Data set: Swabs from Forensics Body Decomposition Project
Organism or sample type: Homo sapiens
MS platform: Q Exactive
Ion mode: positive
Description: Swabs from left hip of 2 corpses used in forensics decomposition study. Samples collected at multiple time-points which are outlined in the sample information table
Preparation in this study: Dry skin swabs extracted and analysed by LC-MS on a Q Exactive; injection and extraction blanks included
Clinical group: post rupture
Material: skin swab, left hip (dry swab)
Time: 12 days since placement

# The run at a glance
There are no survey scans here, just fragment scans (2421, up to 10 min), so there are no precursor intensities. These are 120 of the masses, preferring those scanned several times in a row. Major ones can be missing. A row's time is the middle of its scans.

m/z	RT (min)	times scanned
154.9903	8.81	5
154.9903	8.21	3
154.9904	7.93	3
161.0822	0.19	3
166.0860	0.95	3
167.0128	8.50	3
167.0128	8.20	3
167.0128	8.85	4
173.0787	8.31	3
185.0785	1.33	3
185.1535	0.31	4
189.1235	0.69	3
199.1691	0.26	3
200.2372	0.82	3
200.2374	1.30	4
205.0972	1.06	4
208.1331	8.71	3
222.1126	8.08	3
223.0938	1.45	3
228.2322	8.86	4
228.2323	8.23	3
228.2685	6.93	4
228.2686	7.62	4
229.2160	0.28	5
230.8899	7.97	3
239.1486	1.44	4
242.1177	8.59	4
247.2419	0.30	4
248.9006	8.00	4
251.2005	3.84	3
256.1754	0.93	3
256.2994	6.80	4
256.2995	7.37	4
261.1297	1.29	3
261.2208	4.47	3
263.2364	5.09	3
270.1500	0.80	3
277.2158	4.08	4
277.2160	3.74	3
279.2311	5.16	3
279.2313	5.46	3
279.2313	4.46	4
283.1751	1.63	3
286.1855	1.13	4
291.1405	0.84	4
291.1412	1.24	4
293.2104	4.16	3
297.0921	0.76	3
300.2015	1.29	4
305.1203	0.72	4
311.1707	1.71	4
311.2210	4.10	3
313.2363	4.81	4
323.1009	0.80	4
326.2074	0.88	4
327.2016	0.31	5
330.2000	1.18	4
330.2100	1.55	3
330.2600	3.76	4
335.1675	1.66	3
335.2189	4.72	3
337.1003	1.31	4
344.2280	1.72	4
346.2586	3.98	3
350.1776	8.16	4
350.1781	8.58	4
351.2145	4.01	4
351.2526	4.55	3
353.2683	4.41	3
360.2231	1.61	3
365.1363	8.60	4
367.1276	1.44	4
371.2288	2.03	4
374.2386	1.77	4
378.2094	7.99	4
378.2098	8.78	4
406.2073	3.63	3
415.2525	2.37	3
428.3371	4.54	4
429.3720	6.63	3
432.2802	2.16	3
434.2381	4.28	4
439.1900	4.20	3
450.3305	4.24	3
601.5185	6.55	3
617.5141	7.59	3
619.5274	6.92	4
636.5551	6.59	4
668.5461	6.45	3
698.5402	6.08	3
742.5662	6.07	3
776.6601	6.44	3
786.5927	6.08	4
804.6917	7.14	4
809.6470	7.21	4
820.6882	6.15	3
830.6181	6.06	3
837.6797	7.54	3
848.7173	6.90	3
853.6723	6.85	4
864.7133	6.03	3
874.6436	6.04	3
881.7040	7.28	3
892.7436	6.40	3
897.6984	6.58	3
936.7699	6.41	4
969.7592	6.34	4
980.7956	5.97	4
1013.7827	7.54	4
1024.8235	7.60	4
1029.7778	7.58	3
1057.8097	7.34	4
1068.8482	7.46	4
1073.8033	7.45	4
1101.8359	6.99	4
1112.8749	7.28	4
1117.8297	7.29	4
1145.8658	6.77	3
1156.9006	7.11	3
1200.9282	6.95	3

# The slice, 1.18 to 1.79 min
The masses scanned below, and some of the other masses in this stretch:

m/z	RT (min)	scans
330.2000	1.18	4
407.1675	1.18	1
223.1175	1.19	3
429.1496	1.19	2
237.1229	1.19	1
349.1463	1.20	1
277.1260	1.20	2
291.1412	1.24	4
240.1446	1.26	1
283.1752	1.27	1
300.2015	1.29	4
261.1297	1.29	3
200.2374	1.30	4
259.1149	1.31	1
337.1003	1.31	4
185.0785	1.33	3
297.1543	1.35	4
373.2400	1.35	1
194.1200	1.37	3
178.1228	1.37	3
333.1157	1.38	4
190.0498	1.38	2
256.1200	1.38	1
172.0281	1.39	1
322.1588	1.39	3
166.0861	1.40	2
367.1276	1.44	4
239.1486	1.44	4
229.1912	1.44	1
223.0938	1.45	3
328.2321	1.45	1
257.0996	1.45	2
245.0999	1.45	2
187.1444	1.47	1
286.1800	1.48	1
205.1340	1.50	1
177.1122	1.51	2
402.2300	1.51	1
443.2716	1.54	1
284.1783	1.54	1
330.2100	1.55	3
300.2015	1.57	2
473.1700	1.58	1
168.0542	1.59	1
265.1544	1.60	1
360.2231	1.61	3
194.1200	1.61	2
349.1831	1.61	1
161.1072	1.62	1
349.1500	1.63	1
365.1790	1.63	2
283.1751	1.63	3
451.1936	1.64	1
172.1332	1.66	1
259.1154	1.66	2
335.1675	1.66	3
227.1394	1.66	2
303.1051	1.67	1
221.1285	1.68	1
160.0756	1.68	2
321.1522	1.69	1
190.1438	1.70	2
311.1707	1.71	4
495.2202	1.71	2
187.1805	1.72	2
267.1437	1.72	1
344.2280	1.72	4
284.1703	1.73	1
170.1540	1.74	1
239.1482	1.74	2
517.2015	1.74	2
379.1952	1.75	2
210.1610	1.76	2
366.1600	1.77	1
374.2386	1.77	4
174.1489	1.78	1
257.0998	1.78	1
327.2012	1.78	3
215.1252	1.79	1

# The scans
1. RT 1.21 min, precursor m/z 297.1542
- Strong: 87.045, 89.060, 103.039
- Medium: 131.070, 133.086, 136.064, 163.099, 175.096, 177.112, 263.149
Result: Reads as magnesium adduct ion (MgC17H23NO2+). Estimated probability 0.78.

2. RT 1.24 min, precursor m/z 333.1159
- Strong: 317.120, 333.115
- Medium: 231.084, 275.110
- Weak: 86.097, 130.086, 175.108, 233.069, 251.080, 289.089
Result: Likely metal adduct ion. Estimated probability 0.55.

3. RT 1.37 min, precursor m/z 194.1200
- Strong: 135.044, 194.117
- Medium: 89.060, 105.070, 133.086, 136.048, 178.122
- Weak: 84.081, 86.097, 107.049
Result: Ion formula C11H16NO2+; adduct and structure open. Estimated probability 0.92.
Peak assignments:
- 84.081 = C5H10N+ loss of C6H6O2
- 86.097 = C5H12N+ loss of C6H4O2
- 105.070 = C8H9+ loss of C3H7NO2
- 107.049 = C7H7O+ loss of C4H9NO
- 135.044 = C8H7O2+ loss of C3H9N
- 194.117 = C11H16NO2+ precursor

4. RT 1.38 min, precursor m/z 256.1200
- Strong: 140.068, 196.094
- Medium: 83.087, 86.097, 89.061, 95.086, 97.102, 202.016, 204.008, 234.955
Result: Low-mass fragments fit 97.102 C7H13+, 95.086 C7H11+, 86.097 C5H12N+. No confident formula. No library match.

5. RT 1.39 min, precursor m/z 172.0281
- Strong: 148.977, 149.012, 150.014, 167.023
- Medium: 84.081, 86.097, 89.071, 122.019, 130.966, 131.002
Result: No confident formula. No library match.

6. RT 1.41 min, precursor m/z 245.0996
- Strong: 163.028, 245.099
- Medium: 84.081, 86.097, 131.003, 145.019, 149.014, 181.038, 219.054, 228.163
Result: Low-mass fragments fit 86.097 C5H12N+, 84.081 C5H10N+. No confident formula. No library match.

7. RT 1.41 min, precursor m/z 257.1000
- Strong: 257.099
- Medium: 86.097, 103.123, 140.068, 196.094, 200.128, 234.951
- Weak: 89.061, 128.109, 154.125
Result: Low-mass fragments fit 103.123 C5H15N2+, 86.097 C5H12N+. No confident formula. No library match.

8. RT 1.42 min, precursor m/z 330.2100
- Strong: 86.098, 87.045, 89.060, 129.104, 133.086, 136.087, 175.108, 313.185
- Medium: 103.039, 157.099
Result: Precursor loses NH3 to 313.185. Low-mass fragments fit 103.039 C4H7O3+, 89.060 C4H9O2+, 87.045 C4H7O2+. No confident formula. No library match.

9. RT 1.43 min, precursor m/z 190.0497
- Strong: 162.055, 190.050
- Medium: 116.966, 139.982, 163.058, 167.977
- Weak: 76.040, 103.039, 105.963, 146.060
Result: [M+H]+ of C10H7NO3, probably Kynurenic acid, O=C(O)c1cc(=O)c2ccccc2[nH]1. Estimated probability 0.77.
Peak assignments:
- 162.055 = C9H8NO2+ loss of CO
- 190.050 = C10H8NO3+ precursor
Chance of each structure for C10H7NO3 [M+H]+:
- 77% Kynurenic acid, O=C(O)c1cc(=O)c2ccccc2[nH]1
- 23% none of these

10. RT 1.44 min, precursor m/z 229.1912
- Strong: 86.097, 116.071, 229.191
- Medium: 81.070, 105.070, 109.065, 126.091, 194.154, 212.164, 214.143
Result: Likely formula C12H24N2O2 ([M+H]+, ion C12H25N2O2+). Estimated probability 0.78.
Peak assignments:
- 81.070 = C6H9+ loss of C6H16N2O2
- 86.097 = C5H12N+ loss of C7H13NO2
- 105.070 = C8H9+
- 109.065 = C7H9O+
- 116.071 = C5H10NO2+ loss of C7H15N
- 126.091 = C7H12NO+ loss of C5H13NO
- 194.154 = C12H20NO+ loss of H2O + NH3
- 212.164 = C12H22NO2+ loss of NH3
- 229.191 = C12H25N2O2+ precursor

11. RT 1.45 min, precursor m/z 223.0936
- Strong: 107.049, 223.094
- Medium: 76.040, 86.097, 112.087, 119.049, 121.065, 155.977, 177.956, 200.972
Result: Low-mass fragments fit 112.087 C5H10N3+, 76.040 C2H6NO2+. Formula candidates: C8H11N6O2+, score 0.08. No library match.

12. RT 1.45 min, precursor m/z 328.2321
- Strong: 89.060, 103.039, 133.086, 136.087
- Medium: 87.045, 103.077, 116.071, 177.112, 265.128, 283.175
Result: Likely formula C14H30O7 ([M+NH4]+, ion C14H34NO7+). Estimated probability 0.71. Likely class: Organooxygen compounds. A better scan would help confirm this.
Peak assignments:
- 87.045 = C4H7O2+
- 89.060 = C4H9O2+
- 103.039 = C4H7O3+
- 177.112 = C8H17O4+
- 283.175 = C12H27O7+ loss of C2H7N
Chance of each structure for C14H30O7 [M+NH4]+:
- 22% CCOCCOCCOCCOCCOCCOCCO
- 78% none of these

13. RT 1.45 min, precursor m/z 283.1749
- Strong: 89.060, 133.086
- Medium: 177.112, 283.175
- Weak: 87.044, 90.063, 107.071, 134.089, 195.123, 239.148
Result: [M+H]+ of Hexaethylene glycol (C12H26O7); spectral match. C(O)COCCOCCOCCOCCOCCO.
Peak assignments:
- 87.044 = C4H7O2+
- 89.060 = C4H9O2+ (*CCOCCO)
- 177.112 = C8H17O4+ (*CCOCCOCCOCCO)
- 195.123 = C8H19O5+ (*OCCOCCOCCOCCO)
- 239.148 = C10H23O6+ loss of C2H4O
- 283.175 = C12H27O7+ precursor

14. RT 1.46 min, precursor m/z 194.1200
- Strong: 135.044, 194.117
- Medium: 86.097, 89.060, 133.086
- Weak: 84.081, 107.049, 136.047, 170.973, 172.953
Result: Likely formula C11H15NO2 ([M+H]+, ion C11H16NO2+). Estimated probability 0.87.
Peak assignments:
- 84.081 = C5H10N+ loss of C6H6O2
- 86.097 = C5H12N+ loss of C6H4O2
- 107.049 = C7H7O+ loss of C4H9NO
- 135.044 = C8H7O2+ loss of C3H9N
- 194.117 = C11H16NO2+ precursor

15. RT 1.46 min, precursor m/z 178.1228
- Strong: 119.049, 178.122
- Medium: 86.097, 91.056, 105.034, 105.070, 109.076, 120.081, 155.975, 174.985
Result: Likely formula C11H15NO ([M+H]+, ion C11H16NO+). Estimated probability 0.81.
Peak assignments:
- 86.097 = C5H12N+ loss of C6H4O
- 105.034 = C7H5O+ loss of C4H11N
- 105.070 = C8H9+ loss of C3H7NO
- 119.049 = C8H7O+ loss of C3H9N
- 120.081 = C8H10N+ loss of C3H6O
- 178.122 = C11H16NO+ precursor

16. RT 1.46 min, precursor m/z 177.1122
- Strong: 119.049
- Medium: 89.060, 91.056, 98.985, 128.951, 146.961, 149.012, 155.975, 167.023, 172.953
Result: Likely formula C8H16O4 ([M+H]+, ion C8H17O4+). Some main peaks are unassigned, so the spectrum may be mixed.

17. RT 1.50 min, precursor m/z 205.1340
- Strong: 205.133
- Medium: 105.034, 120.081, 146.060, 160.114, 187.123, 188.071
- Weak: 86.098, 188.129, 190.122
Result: Ion formula probably C12H17N2O+. A better scan would help confirm this. Estimated probability 0.72.
Peak assignments:
- 105.034 = C7H5O+ loss of C5H12N2
- 120.081 = C8H10N+ loss of C4H7NO
- 146.060 = C9H8NO+ loss of C3H9N
- 187.123 = C12H15N2+ loss of H2O
- 205.133 = C12H17N2O+ precursor

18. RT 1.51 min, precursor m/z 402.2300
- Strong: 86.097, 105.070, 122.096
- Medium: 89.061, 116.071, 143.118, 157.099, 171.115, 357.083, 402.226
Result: Low-mass fragments fit 122.096 C8H12N+, 116.071 C5H10NO2+, 105.070 C8H9+, 86.097 C5H12N+. No confident formula. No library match.

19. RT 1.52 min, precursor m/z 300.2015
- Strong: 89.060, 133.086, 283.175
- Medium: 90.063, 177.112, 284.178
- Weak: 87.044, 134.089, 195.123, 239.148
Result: Comes out with scan 13, and the two masses fit one molecule, C12H26O7, as [M+H]+ there and [M+NH4]+ here. Best structure, with high confidence: Hexaethylene glycol, OCCOCCOCCOCCOCCOCCO (C12H26O7, [M+NH4]+). Estimated probability 0.94. Likely class: Organooxygen compounds.
Peak assignments:
- 89.060 = C4H9O2+ (*CCOCCO)
- 283.175 = C12H27O7+ loss of NH3
Chance of each structure for C12H26O7 [M+NH4]+:
- 94% Hexaethylene glycol, OCCOCCOCCOCCOCCOCCO
- 6% none of these

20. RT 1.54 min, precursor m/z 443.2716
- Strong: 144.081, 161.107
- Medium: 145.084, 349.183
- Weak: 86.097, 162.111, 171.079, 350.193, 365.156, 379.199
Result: Low-mass fragments fit 161.107 C10H13N2+, 144.081 C10H10N+. No confident formula. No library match.

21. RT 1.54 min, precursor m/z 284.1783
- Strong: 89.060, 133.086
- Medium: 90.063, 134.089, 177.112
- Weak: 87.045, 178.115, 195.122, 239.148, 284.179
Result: Tentatively Hexaethylene glycol, OCCOCCOCCOCCOCCOCCO (C12H26O7, [M+H]+). The selected precursor is its M+1 isotope peak. Estimated probability 0.54.

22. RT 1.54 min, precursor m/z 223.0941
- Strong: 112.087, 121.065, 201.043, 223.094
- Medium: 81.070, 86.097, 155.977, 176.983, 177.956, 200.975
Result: Low-mass fragments fit 112.087 C5H10N3+, 86.097 C5H12N+, 81.070 C6H9+. No confident formula. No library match.

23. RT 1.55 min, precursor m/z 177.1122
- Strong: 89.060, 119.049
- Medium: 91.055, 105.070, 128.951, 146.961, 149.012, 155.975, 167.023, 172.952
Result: Ion formula probably C8H17O4+. Some main peaks are unassigned, so the spectrum may be mixed.

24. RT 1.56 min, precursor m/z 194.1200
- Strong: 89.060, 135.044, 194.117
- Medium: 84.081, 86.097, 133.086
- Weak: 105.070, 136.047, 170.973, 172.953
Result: Likely formula C11H15NO2 ([M+H]+, ion C11H16NO2+). Estimated probability 0.87.
Peak assignments:
- 84.081 = C5H10N+ loss of C6H6O2
- 86.097 = C5H12N+ loss of C6H4O2
- 105.070 = C8H9+ loss of C3H7NO2
- 135.044 = C8H7O2+ loss of C3H9N
- 194.117 = C11H16NO2+ precursor

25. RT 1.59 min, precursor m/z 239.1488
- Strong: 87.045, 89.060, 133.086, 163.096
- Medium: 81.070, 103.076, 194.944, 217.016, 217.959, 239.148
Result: Ion formula C10H23O6+; adduct and structure open. Estimated probability 1.00. Likely class: Organooxygen compounds. Possibly formed in the source.
Peak assignments:
- 81.070 = C6H9+
- 87.045 = C4H7O2+
- 89.060 = C4H9O2+ loss of C6H14O4
- 103.076 = C5H11O2+ loss of C5H12O4
- 163.096 = C7H15O4+ loss of C3H8O2
- 239.148 = C10H23O6+ precursor

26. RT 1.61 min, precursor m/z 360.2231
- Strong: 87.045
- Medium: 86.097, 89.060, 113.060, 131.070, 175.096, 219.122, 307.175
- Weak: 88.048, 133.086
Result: Low-mass fragments fit 113.060 C6H9O2+, 89.060 C4H9O2+, 87.045 C4H7O2+, 86.097 C5H12N+. No confident formula. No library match.

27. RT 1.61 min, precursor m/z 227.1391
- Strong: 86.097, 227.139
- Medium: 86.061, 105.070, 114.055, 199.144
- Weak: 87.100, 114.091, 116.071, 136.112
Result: Likely formula C11H18N2O3 ([M+H]+, ion C11H19N2O3+). Estimated probability 0.93. Likely class: Carboxylic acids and derivatives.
Peak assignments:
- 86.061 = C4H8NO+ loss of C7H11NO2
- 86.097 = C5H12N+ loss of C6H7NO3
- 105.070 = C8H9+ loss of C3H10N2O3
- 114.055 = C5H8NO2+ loss of C6H11NO
- 114.091 = C6H12NO+ loss of C5H7NO2
- 116.071 = C5H10NO2+ loss of C6H9NO
- 199.144 = C10H19N2O2+ loss of CO
- 227.139 = C11H19N2O3+ precursor
Chance of each structure for C11H18N2O3 [M+H]+:
- 6% CCC(C)C1NC(=O)C2C(O)CCN2C1=O
- 5% CCC(C)C1NC(=O)C2CC(O)CN2C1=O
- 5% cyclo(L-Leu-L-4-Hyp), CC(C)CC1NC(=O)C2CC(O)CN2C1=O
- 4% CC(C)CC1NC(=O)C2C(O)CCN2C1=O
- 3% CCC(C)C1NC(=O)C2CCC(O)N2C1=O
- 77% none of these

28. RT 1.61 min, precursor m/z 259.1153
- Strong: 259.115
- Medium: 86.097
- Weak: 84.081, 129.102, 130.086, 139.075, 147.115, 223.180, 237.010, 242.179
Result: Low-mass fragments fit 86.097 C5H12N+, 84.081 C5H10N+. No confident formula. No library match.

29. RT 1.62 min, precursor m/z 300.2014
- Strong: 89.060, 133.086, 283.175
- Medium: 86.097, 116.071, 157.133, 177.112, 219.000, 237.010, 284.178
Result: Elutes with scan 13, and the two masses fit one molecule, C12H26O7, as [M+H]+ there and [M+NH4]+ here. Best structure, with high confidence: Hexaethylene glycol, OCCOCCOCCOCCOCCOCCO (C12H26O7, [M+NH4]+). Estimated probability 0.90. Likely class: Organooxygen compounds.
Peak assignments:
- 89.060 = C4H9O2+ (*CCOCCO)
- 283.175 = C12H27O7+ loss of NH3
Chance of each structure for C12H26O7 [M+NH4]+:
- 90% Hexaethylene glycol, OCCOCCOCCOCCOCCOCCO
- 10% none of these

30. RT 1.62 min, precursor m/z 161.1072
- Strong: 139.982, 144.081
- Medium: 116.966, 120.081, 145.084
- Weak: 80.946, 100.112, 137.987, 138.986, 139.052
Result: Likely formula C10H12N2 ([M+H]+, ion C10H13N2+). Estimated probability 0.97. Likely class: Indoles and derivatives.
Peak assignments:
- 120.081 = C8H10N+ loss of C2H3N
- 144.081 = C10H10N+ loss of NH3
Chance of each structure for C10H12N2 [M+H]+:
- 37% Tryptamine, NCCc1c[nH]c2ccccc12
- 3% 1-(1H-indol-3-yl)ethanamine, CC(N)c1c[nH]c2ccccc12
- 60% none of these

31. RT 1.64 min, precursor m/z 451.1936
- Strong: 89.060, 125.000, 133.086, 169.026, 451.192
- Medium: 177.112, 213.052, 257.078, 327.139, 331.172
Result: Likely formula C16H35O12P ([M+H]+, ion C16H36O12P+). Estimated probability 0.92. Likely class: Organic phosphoric acids and derivatives.
Peak assignments:
- 89.060 = C4H9O2+
- 125.000 = C2H6O4P+
- 169.026 = C4H10O5P+
- 177.112 = C8H17O4+
- 213.052 = C6H14O6P+
- 257.078 = C8H18O7P+ loss of C8H18O5
- 451.192 = C16H36O12P+ precursor
Chance of each structure for C16H35O12P [M+H]+:
- 10% O=P(O)(O)OCCOCCOCCOCCOCCOCCOCCOCCO (in silico)
- 6% O=P(O)(OCCOCCOCCOCCO)OCCOCCOCCOCCO (in silico)
- 84% none of these

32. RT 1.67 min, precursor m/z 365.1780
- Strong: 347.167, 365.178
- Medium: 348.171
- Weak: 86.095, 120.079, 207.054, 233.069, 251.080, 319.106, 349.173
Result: Formula candidates: C20H29O4S+, score 0.21. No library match.

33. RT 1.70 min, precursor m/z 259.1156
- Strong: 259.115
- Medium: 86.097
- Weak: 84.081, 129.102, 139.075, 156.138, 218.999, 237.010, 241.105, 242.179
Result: Low-mass fragments fit 86.097 C5H12N+, 84.081 C5H10N+. No confident formula. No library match.

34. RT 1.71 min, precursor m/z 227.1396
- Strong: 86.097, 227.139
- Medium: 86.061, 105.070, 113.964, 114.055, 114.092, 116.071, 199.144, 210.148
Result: Ion formula probably C11H19N2O3+. Estimated probability 0.73. Likely class: Carboxylic acids and derivatives.
Peak assignments:
- 86.061 = C4H8NO+ loss of C7H11NO2
- 86.097 = C5H12N+ loss of C6H7NO3
- 105.070 = C8H9+ loss of C3H10N2O3
- 114.055 = C5H8NO2+ loss of C6H11NO
- 114.092 = C6H12NO+ loss of C5H7NO2
- 116.071 = C5H10NO2+ loss of C6H9NO
- 199.144 = C10H19N2O2+ loss of CO
- 227.139 = C11H19N2O3+ precursor

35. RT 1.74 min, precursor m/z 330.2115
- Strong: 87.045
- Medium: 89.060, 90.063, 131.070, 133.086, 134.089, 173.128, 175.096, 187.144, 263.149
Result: Low-mass fragments fit 89.060 C4H9O2+, 87.045 C4H7O2+. No confident formula. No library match.

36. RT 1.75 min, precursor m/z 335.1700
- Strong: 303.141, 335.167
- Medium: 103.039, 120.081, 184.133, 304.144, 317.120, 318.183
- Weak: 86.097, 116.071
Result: Low-mass fragments fit 120.081 C8H10N+, 103.039 C4H7O3+. No confident formula. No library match.

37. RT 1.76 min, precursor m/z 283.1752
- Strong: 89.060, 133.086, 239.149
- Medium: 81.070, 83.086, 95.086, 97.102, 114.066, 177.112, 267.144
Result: [M+H]+ of C12H26O7, probably Hexaethylene glycol, OCCOCCOCCOCCOCCOCCO. Estimated probability 0.80.
Peak assignments:
- 81.070 = C6H9+
- 83.086 = C6H11+
- 89.060 = C4H9O2+ (*CCOCCO)
- 95.086 = C7H11+
- 97.102 = C7H13+
- 177.112 = C8H17O4+ (*CCOCCOCCOCCO)
- 239.149 = C10H23O6+ loss of C2H4O
- 267.144 = C11H23O7+ loss of CH4
Chance of each structure for C12H26O7 [M+H]+:
- 80% Hexaethylene glycol, OCCOCCOCCOCCOCCOCCO
- 20% none of these

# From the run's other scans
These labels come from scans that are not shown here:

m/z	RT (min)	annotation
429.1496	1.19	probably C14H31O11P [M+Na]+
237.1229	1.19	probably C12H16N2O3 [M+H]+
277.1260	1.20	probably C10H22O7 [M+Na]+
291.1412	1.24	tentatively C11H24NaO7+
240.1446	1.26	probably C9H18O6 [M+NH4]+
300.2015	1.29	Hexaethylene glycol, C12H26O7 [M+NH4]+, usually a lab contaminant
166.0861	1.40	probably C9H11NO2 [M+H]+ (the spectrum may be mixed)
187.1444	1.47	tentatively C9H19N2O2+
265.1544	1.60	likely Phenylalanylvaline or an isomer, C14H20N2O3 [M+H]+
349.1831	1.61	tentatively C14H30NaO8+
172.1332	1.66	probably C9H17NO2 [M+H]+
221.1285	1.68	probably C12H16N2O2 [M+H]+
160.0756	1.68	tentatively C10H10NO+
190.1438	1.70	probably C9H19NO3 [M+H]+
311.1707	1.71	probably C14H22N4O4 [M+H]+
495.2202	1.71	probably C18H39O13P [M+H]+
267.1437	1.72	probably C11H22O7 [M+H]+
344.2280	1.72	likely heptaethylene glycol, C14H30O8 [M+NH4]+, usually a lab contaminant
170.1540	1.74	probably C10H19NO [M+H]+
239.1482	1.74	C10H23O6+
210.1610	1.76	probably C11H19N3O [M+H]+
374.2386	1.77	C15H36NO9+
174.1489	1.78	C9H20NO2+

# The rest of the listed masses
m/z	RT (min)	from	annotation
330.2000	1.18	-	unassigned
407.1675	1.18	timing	probably [M+H]+ of the molecule that gives 429.1496 (C14H31O11P)
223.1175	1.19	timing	probably [M+H]+ of the molecule that gives 240.1446 (C9H18O6)
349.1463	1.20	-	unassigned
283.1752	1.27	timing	probably [M+H]+ of the molecule that gives 300.2015 (Hexaethylene glycol), usually a lab contaminant
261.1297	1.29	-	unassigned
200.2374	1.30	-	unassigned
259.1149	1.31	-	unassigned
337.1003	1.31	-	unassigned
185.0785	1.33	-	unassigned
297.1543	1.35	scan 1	probably a magnesium adduct ion
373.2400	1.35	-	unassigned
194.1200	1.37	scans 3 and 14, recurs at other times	probably C11H15NO2 [M+H]+ (perhaps background, or a peak's tail)
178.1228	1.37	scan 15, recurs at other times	probably C11H15NO [M+H]+ (perhaps background, or a peak's tail)
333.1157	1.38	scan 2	probably a metal adduct ion
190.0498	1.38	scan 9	likely Kynurenic acid, C10H7NO3 [M+H]+
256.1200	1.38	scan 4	unassigned
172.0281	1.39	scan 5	unassigned
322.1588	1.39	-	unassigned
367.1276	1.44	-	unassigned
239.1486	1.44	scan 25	C10H23O6+
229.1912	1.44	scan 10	probably C12H24N2O2 [M+H]+
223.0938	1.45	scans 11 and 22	unassigned
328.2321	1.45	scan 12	probably C14H30O7 [M+NH4]+
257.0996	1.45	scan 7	unassigned
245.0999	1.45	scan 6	unassigned
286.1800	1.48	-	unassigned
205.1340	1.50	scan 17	tentatively C12H17N2O+
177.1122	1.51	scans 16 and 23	probably C8H16O4 [M+H]+ (the spectrum may be mixed)
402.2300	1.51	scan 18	unassigned
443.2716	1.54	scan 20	unassigned
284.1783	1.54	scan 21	perhaps an isotope peak of C12H27O7+
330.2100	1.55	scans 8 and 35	unassigned
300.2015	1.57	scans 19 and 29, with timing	probably [M+NH4]+ of the molecule that gives 283.1751 (putatively Hexaethylene glycol), usually a lab contaminant
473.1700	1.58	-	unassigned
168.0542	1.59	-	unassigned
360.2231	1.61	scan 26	unassigned
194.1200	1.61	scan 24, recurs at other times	probably C11H15NO2 [M+H]+ (perhaps background, or a peak's tail)
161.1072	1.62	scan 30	probably C10H12N2 [M+H]+
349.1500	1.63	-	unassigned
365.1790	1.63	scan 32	unassigned
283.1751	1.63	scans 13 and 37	putatively Hexaethylene glycol, C12H26O7 [M+H]+, usually a lab contaminant
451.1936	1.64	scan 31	probably C16H35O12P [M+H]+
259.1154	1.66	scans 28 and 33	unassigned
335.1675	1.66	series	probably an ethoxylated polymer, one of a series with steps of C2H4O
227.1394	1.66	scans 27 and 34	probably C11H18N2O3 [M+H]+
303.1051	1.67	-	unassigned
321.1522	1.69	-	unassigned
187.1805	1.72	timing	probably [M+NH4]+ of the molecule that gives 170.1540 (C10H19NO)
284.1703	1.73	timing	probably [M+NH4]+ of the molecule that gives 267.1437 (C11H22O7)
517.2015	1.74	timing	probably [M+Na]+ of the molecule that gives 495.2202 (C18H39O13P)
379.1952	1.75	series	probably an ethoxylated polymer, one of a series with steps of C2H4O
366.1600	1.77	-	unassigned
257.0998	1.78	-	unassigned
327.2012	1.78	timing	probably [M+H]+ of the molecule that gives 344.2280 (likely heptaethylene glycol), usually a lab contaminant
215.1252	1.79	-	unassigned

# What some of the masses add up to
- At 1.19 min, 2 masses probably come from one molecule, C14H31O11P: 429.1496 [M+Na]+ and 407.1675 [M+H]+.
- At 1.26 min, 2 masses probably come from one molecule, C9H18O6: 240.1446 [M+NH4]+ and 223.1175 [M+H]+.
- At 1.29 min, 2 masses probably come from one molecule, Hexaethylene glycol (C12H26O7), usually a lab contaminant: 300.2015 [M+NH4]+ and 283.1752 [M+H]+.
- At 1.63 min, 2 masses probably come from one molecule, putatively Hexaethylene glycol (C12H26O7), usually a lab contaminant: 283.1751 [M+H]+ and 300.2015 [M+NH4]+.
- At 1.71 min, 2 masses probably come from one molecule, C18H39O13P: 495.2202 [M+H]+ and 517.2015 [M+Na]+.
- At 1.72 min, 2 masses probably come from one molecule, C11H22O7: 267.1437 [M+H]+ and 284.1703 [M+NH4]+.
- At 1.72 min, 2 masses probably come from one molecule, likely heptaethylene glycol (C14H30O8), usually a lab contaminant: 344.2280 [M+NH4]+ and 327.2012 [M+H]+.
- At 1.74 min, 2 masses probably come from one molecule, C10H19NO: 170.1540 [M+H]+ and 187.1805 [M+NH4]+.